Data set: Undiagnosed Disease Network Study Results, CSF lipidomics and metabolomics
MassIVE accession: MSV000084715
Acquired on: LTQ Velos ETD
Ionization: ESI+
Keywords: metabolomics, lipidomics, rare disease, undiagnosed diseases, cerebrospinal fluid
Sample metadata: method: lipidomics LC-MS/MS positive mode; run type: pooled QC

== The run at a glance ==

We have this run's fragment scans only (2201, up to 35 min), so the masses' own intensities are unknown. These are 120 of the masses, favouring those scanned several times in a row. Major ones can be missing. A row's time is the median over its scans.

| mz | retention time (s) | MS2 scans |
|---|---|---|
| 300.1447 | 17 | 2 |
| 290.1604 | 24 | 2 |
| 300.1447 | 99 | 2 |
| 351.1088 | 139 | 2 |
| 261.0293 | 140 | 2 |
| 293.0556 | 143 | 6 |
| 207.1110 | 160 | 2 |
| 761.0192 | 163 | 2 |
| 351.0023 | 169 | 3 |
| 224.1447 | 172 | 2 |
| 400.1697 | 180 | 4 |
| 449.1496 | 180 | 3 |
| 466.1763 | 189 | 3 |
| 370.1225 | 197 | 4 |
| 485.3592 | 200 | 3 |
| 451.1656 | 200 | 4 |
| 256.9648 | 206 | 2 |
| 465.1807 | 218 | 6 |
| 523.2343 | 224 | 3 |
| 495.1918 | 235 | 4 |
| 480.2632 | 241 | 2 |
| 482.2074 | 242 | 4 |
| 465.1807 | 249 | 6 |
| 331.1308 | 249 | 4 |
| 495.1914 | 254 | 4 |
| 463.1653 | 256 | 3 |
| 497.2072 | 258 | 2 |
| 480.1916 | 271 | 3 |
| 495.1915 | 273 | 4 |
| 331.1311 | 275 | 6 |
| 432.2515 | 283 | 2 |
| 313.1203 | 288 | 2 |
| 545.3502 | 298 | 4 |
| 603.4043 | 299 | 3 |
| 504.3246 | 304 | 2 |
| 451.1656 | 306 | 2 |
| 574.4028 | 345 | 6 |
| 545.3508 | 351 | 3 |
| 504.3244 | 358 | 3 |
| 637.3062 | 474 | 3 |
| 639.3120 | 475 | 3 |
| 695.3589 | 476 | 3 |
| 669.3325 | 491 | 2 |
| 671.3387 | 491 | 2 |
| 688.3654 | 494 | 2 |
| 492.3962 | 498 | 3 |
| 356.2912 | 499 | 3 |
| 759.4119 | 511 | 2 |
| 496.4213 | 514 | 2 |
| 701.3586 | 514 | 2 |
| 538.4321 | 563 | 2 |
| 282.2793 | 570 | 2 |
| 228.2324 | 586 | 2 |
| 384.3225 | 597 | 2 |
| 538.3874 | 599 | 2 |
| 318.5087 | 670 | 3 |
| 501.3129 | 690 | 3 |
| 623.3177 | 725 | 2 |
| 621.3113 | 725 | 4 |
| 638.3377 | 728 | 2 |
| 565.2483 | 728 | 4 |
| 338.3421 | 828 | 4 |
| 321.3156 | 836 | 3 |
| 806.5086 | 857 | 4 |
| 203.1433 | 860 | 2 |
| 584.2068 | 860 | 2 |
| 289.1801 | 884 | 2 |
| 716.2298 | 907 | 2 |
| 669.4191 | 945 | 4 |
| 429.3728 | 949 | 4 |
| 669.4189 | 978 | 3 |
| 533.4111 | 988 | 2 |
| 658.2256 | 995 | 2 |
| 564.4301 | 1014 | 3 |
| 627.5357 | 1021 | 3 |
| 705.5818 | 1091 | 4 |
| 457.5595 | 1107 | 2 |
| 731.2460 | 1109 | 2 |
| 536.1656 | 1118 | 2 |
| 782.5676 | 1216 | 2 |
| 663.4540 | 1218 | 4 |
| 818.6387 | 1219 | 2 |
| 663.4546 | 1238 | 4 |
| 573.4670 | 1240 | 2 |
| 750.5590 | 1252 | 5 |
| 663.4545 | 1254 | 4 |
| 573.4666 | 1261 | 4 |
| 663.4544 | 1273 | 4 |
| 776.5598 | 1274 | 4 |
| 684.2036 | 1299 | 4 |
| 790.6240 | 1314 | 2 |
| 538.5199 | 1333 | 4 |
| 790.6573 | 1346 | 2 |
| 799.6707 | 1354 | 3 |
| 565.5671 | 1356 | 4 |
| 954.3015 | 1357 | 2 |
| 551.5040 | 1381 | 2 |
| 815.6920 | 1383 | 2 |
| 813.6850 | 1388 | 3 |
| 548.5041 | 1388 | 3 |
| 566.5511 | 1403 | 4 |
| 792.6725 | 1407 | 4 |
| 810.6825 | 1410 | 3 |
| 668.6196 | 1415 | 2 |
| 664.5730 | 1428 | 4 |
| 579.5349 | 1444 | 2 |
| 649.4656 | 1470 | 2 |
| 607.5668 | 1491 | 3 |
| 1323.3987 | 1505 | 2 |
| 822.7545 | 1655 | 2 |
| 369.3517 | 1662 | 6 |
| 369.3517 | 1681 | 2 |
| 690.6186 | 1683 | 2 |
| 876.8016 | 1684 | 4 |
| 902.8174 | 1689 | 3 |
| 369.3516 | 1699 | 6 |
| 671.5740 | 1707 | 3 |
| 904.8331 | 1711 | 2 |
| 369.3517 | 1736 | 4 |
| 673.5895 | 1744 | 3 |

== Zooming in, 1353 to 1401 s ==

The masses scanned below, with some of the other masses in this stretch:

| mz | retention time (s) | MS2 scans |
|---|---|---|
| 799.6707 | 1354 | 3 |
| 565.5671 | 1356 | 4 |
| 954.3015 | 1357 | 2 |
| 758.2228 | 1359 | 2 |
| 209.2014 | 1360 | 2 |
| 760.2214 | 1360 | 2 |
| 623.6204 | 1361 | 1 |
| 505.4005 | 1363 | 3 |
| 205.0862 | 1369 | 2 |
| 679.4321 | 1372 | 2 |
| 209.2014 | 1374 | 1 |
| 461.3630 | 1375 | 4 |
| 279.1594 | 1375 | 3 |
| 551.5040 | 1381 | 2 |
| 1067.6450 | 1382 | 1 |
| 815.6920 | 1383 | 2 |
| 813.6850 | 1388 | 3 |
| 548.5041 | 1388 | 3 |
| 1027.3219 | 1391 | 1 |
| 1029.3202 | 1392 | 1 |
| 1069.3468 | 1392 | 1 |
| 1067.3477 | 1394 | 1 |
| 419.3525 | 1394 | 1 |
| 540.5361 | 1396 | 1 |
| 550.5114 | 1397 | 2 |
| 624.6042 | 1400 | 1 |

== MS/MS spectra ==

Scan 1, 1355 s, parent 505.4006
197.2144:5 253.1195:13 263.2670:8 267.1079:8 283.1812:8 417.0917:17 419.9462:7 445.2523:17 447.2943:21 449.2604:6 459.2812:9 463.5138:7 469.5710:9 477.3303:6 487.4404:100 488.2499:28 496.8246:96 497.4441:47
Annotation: Ion formula probably C30H53N2O4+. A better scan would help confirm this.

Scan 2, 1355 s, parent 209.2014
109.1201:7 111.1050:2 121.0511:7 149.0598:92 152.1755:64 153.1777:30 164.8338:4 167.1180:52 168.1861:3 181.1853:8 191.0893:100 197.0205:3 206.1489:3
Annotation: The ion is C13H25N2+. A better scan would help confirm this.

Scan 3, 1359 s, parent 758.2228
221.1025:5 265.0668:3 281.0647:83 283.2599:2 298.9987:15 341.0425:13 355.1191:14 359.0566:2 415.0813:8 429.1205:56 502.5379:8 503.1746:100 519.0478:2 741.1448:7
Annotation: Reads as siloxane background ion. A better scan would help confirm this.

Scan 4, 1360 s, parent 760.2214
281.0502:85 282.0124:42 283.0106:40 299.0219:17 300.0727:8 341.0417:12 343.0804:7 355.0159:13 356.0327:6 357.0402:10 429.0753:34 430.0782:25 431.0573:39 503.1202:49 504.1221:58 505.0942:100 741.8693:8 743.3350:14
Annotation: Reads as siloxane background ion. A better scan would help confirm this.

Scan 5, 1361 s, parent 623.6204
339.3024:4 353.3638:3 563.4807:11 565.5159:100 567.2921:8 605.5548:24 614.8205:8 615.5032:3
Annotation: Reads as inorganic or metal-containing ion. A better scan would help confirm this.

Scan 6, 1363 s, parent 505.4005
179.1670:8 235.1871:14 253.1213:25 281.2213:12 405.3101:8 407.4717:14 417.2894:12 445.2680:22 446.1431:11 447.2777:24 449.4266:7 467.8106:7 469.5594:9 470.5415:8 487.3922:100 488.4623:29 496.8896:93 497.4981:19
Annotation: Ion formula probably C30H53N2O4+.

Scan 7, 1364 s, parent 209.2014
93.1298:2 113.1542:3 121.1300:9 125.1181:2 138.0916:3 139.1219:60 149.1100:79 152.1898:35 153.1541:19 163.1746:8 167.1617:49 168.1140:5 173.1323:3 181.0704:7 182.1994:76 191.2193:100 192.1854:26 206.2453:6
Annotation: The ion is C13H25N2+. A better scan would help confirm this.

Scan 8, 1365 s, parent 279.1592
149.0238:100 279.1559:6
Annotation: Ion C16H23O4+, likely [M+H]+ of C16H22O4; structure open.
Candidates for C16H22O4 [M+H]+, with the chance of each:
- Octyl hydrogen phthalate, CCCCCCCCOC(=O)c1ccccc1C(=O)O: 0.32
- Dibutyl phthalate, CCCCOC(=O)c1ccccc1C(=O)OCCCC: 0.06
- Diisobutyl phthalate, CC(C)COC(=O)c1ccccc1C(=O)OCC(C)C: 0.06
- something else: 0.56

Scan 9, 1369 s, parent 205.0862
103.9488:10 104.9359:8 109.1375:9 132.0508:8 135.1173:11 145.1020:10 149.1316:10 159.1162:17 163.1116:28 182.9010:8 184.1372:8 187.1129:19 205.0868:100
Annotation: Ion formula probably C12H13O3+. A better scan would help confirm this.

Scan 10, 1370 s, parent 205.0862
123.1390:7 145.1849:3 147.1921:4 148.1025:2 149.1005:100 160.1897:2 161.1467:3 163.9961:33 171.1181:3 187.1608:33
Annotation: Ion formula probably C12H13O3+. A better scan would help confirm this. Much of the strong signal is not assigned to this ion.

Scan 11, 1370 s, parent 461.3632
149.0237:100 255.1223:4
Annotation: Ion C29H49O4+, likely [M+H]+ of C29H48O4; structure open.
Candidates for C29H48O4 [M+H]+, with the chance of each:
- 1-O-decyl 2-O-undecyl benzene-1,2-dicarboxylate, CCCCCCCCCCCOC(=O)c1ccccc1C(=O)OCCCCCCCCCC: 0.15
- 2-henicosoxycarbonylbenzoic acid, CCCCCCCCCCCCCCCCCCCCCOC(=O)c1ccccc1C(=O)O: 0.15
- 2-O-hexadecyl 1-O-pentyl benzene-1,2-dicarboxylate, CCCCCCCCCCCCCCCCOC(=O)c1ccccc1C(=O)OCCCCC: 0.03
- 2-O-heptan-2-yl 1-O-tetradecyl benzene-1,2-dicarboxylate, CCCCCCCCCCCCCCOC(=O)c1ccccc1C(=O)OC(C)CCCCC: 0.03
- something else: 0.64

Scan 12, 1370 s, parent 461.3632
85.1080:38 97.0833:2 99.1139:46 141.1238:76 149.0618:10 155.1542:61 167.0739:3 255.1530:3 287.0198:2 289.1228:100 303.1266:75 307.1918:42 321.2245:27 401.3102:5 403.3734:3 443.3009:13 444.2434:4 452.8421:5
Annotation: Ion formula probably C29H49O4+. A better scan would help confirm this. Much of the strong signal is not assigned to this ion.

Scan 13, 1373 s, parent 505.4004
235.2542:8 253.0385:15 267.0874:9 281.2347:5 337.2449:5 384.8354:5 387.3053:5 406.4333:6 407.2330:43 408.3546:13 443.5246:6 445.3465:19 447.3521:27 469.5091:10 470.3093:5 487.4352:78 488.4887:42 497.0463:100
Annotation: Ion formula probably C30H53N2O4+. A better scan would help confirm this.

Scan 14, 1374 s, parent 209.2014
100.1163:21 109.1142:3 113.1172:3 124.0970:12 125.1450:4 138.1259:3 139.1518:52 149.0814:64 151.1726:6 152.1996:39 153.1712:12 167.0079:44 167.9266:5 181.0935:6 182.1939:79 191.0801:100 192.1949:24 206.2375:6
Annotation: The ion is C13H25N2+. A better scan would help confirm this.

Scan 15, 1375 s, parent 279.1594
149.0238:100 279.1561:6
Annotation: Ion C16H23O4+, likely [M+H]+ of C16H22O4; structure open.
Candidates for C16H22O4 [M+H]+, with the chance of each:
- Dibutyl phthalate, CCCCOC(=O)c1ccccc1C(=O)OCCCC: 0.34
- Diisobutyl phthalate, CC(C)COC(=O)c1ccccc1C(=O)OCC(C)C: 0.07
- Octyl hydrogen phthalate, CCCCCCCCOC(=O)c1ccccc1C(=O)O: 0.07
- something else: 0.52

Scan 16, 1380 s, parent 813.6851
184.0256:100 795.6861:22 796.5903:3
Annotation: Ion formula probably C47H94N2O6P+. A better scan would help confirm this.

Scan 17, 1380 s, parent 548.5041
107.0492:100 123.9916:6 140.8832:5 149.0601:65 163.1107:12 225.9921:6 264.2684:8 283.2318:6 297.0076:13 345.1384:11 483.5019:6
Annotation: Fragments: 264.2684 C18H34N+, 149.0601 C9H9O2+, 107.0492 C7H7O+. Likely Irganox 1076, CCCCCCCCCCCCCCCCCCOC(=O)CCc1cc(C(C)(C)C)c(O)c(C(C)(C)C)c1 or a close isomer (C35H62O3, [M+NH4]+).

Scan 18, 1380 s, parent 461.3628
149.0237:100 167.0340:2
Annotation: Ion C29H49O4+, likely [M+H]+ of C29H48O4; structure open.
Candidates for C29H48O4 [M+H]+, with the chance of each:
- 1-O-decyl 2-O-undecyl benzene-1,2-dicarboxylate, CCCCCCCCCCCOC(=O)c1ccccc1C(=O)OCCCCCCCCCC: 0.16
- 2-henicosoxycarbonylbenzoic acid, CCCCCCCCCCCCCCCCCCCCCOC(=O)c1ccccc1C(=O)O: 0.10
- 2-O-heptan-2-yl 1-O-tetradecyl benzene-1,2-dicarboxylate, CCCCCCCCCCCCCCOC(=O)c1ccccc1C(=O)OC(C)CCCCC: 0.03
- something else: 0.71

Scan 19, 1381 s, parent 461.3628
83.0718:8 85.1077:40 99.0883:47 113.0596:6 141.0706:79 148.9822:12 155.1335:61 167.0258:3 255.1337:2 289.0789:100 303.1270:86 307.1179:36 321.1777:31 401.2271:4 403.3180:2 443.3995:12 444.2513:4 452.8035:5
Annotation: The ion is C29H49O4+. A better scan would help confirm this. Much of the strong signal is not assigned to this ion.

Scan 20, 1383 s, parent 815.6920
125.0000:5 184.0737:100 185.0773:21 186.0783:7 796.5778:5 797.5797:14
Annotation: A weak lead: SM 42:2;O2, C47H93N2O6P, [M+H]+. What was isolated is the M+2 isotope of that ion.

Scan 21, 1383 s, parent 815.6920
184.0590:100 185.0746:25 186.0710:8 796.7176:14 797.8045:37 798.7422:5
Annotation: Ion formula probably C47H94N2O6P+. What was isolated is the M+2 isotope of that ion.

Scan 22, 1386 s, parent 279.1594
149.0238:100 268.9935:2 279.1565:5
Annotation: Tentatively Dibutyl phthalate, CCCCOC(=O)c1ccccc1C(=O)OCCCC or a related isomer (C16H22O4, [M+H]+).
Candidates for C16H22O4 [M+H]+, with the chance of each:
- Dibutyl phthalate, CCCCOC(=O)c1ccccc1C(=O)OCCCC: 0.37
- Octyl hydrogen phthalate, CCCCCCCCOC(=O)c1ccccc1C(=O)O: 0.07
- Diisobutyl phthalate, CC(C)COC(=O)c1ccccc1C(=O)OCC(C)C: 0.06
- something else: 0.50

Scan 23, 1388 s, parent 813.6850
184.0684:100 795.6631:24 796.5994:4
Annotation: Ion formula probably C47H94N2O6P+. Another ion of the same compound would help confirm this.

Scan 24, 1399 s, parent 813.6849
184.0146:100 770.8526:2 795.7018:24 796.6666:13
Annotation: Ion formula probably C47H94N2O6P+. Another ion of the same compound would help confirm this.

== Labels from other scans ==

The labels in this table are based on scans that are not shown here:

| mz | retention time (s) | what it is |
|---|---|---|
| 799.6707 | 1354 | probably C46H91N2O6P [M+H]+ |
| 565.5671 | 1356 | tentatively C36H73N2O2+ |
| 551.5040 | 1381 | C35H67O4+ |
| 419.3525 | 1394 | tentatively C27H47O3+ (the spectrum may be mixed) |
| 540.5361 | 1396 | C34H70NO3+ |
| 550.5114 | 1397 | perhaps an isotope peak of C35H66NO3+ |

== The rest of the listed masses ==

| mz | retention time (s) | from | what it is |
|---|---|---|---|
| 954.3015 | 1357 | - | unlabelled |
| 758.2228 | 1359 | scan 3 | probably a siloxane background ion |
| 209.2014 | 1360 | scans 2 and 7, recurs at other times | probably C13H25N2+ (perhaps background, or a peak's tail) |
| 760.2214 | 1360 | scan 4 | probably a siloxane background ion |
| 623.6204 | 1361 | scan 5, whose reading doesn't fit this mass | unlabelled |
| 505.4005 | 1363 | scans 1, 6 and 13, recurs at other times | tentatively C30H53N2O4+ (perhaps background, or a peak's tail) |
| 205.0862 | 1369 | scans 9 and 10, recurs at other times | tentatively C12H13O3+ (perhaps background, or a peak's tail) |
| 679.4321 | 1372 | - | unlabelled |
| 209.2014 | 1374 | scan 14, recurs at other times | probably C13H25N2+ (perhaps background, or a peak's tail) |
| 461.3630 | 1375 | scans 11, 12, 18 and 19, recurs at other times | probably C29H48O4 [M+H]+ (perhaps background, or a peak's tail) |
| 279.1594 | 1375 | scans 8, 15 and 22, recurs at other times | tentatively Dibutyl phthalate or an isomer, C16H22O4 [M+H]+, usually a lab contaminant (perhaps background, or a peak's tail) |
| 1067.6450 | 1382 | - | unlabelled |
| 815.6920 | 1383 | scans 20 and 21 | perhaps an isotope peak of C47H94N2O6P+ |
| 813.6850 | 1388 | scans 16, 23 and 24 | tentatively C47H94N2O6P+ |
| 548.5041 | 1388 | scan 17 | likely Irganox 1076 or an isomer, C35H62O3 [M+NH4]+, usually a lab contaminant |
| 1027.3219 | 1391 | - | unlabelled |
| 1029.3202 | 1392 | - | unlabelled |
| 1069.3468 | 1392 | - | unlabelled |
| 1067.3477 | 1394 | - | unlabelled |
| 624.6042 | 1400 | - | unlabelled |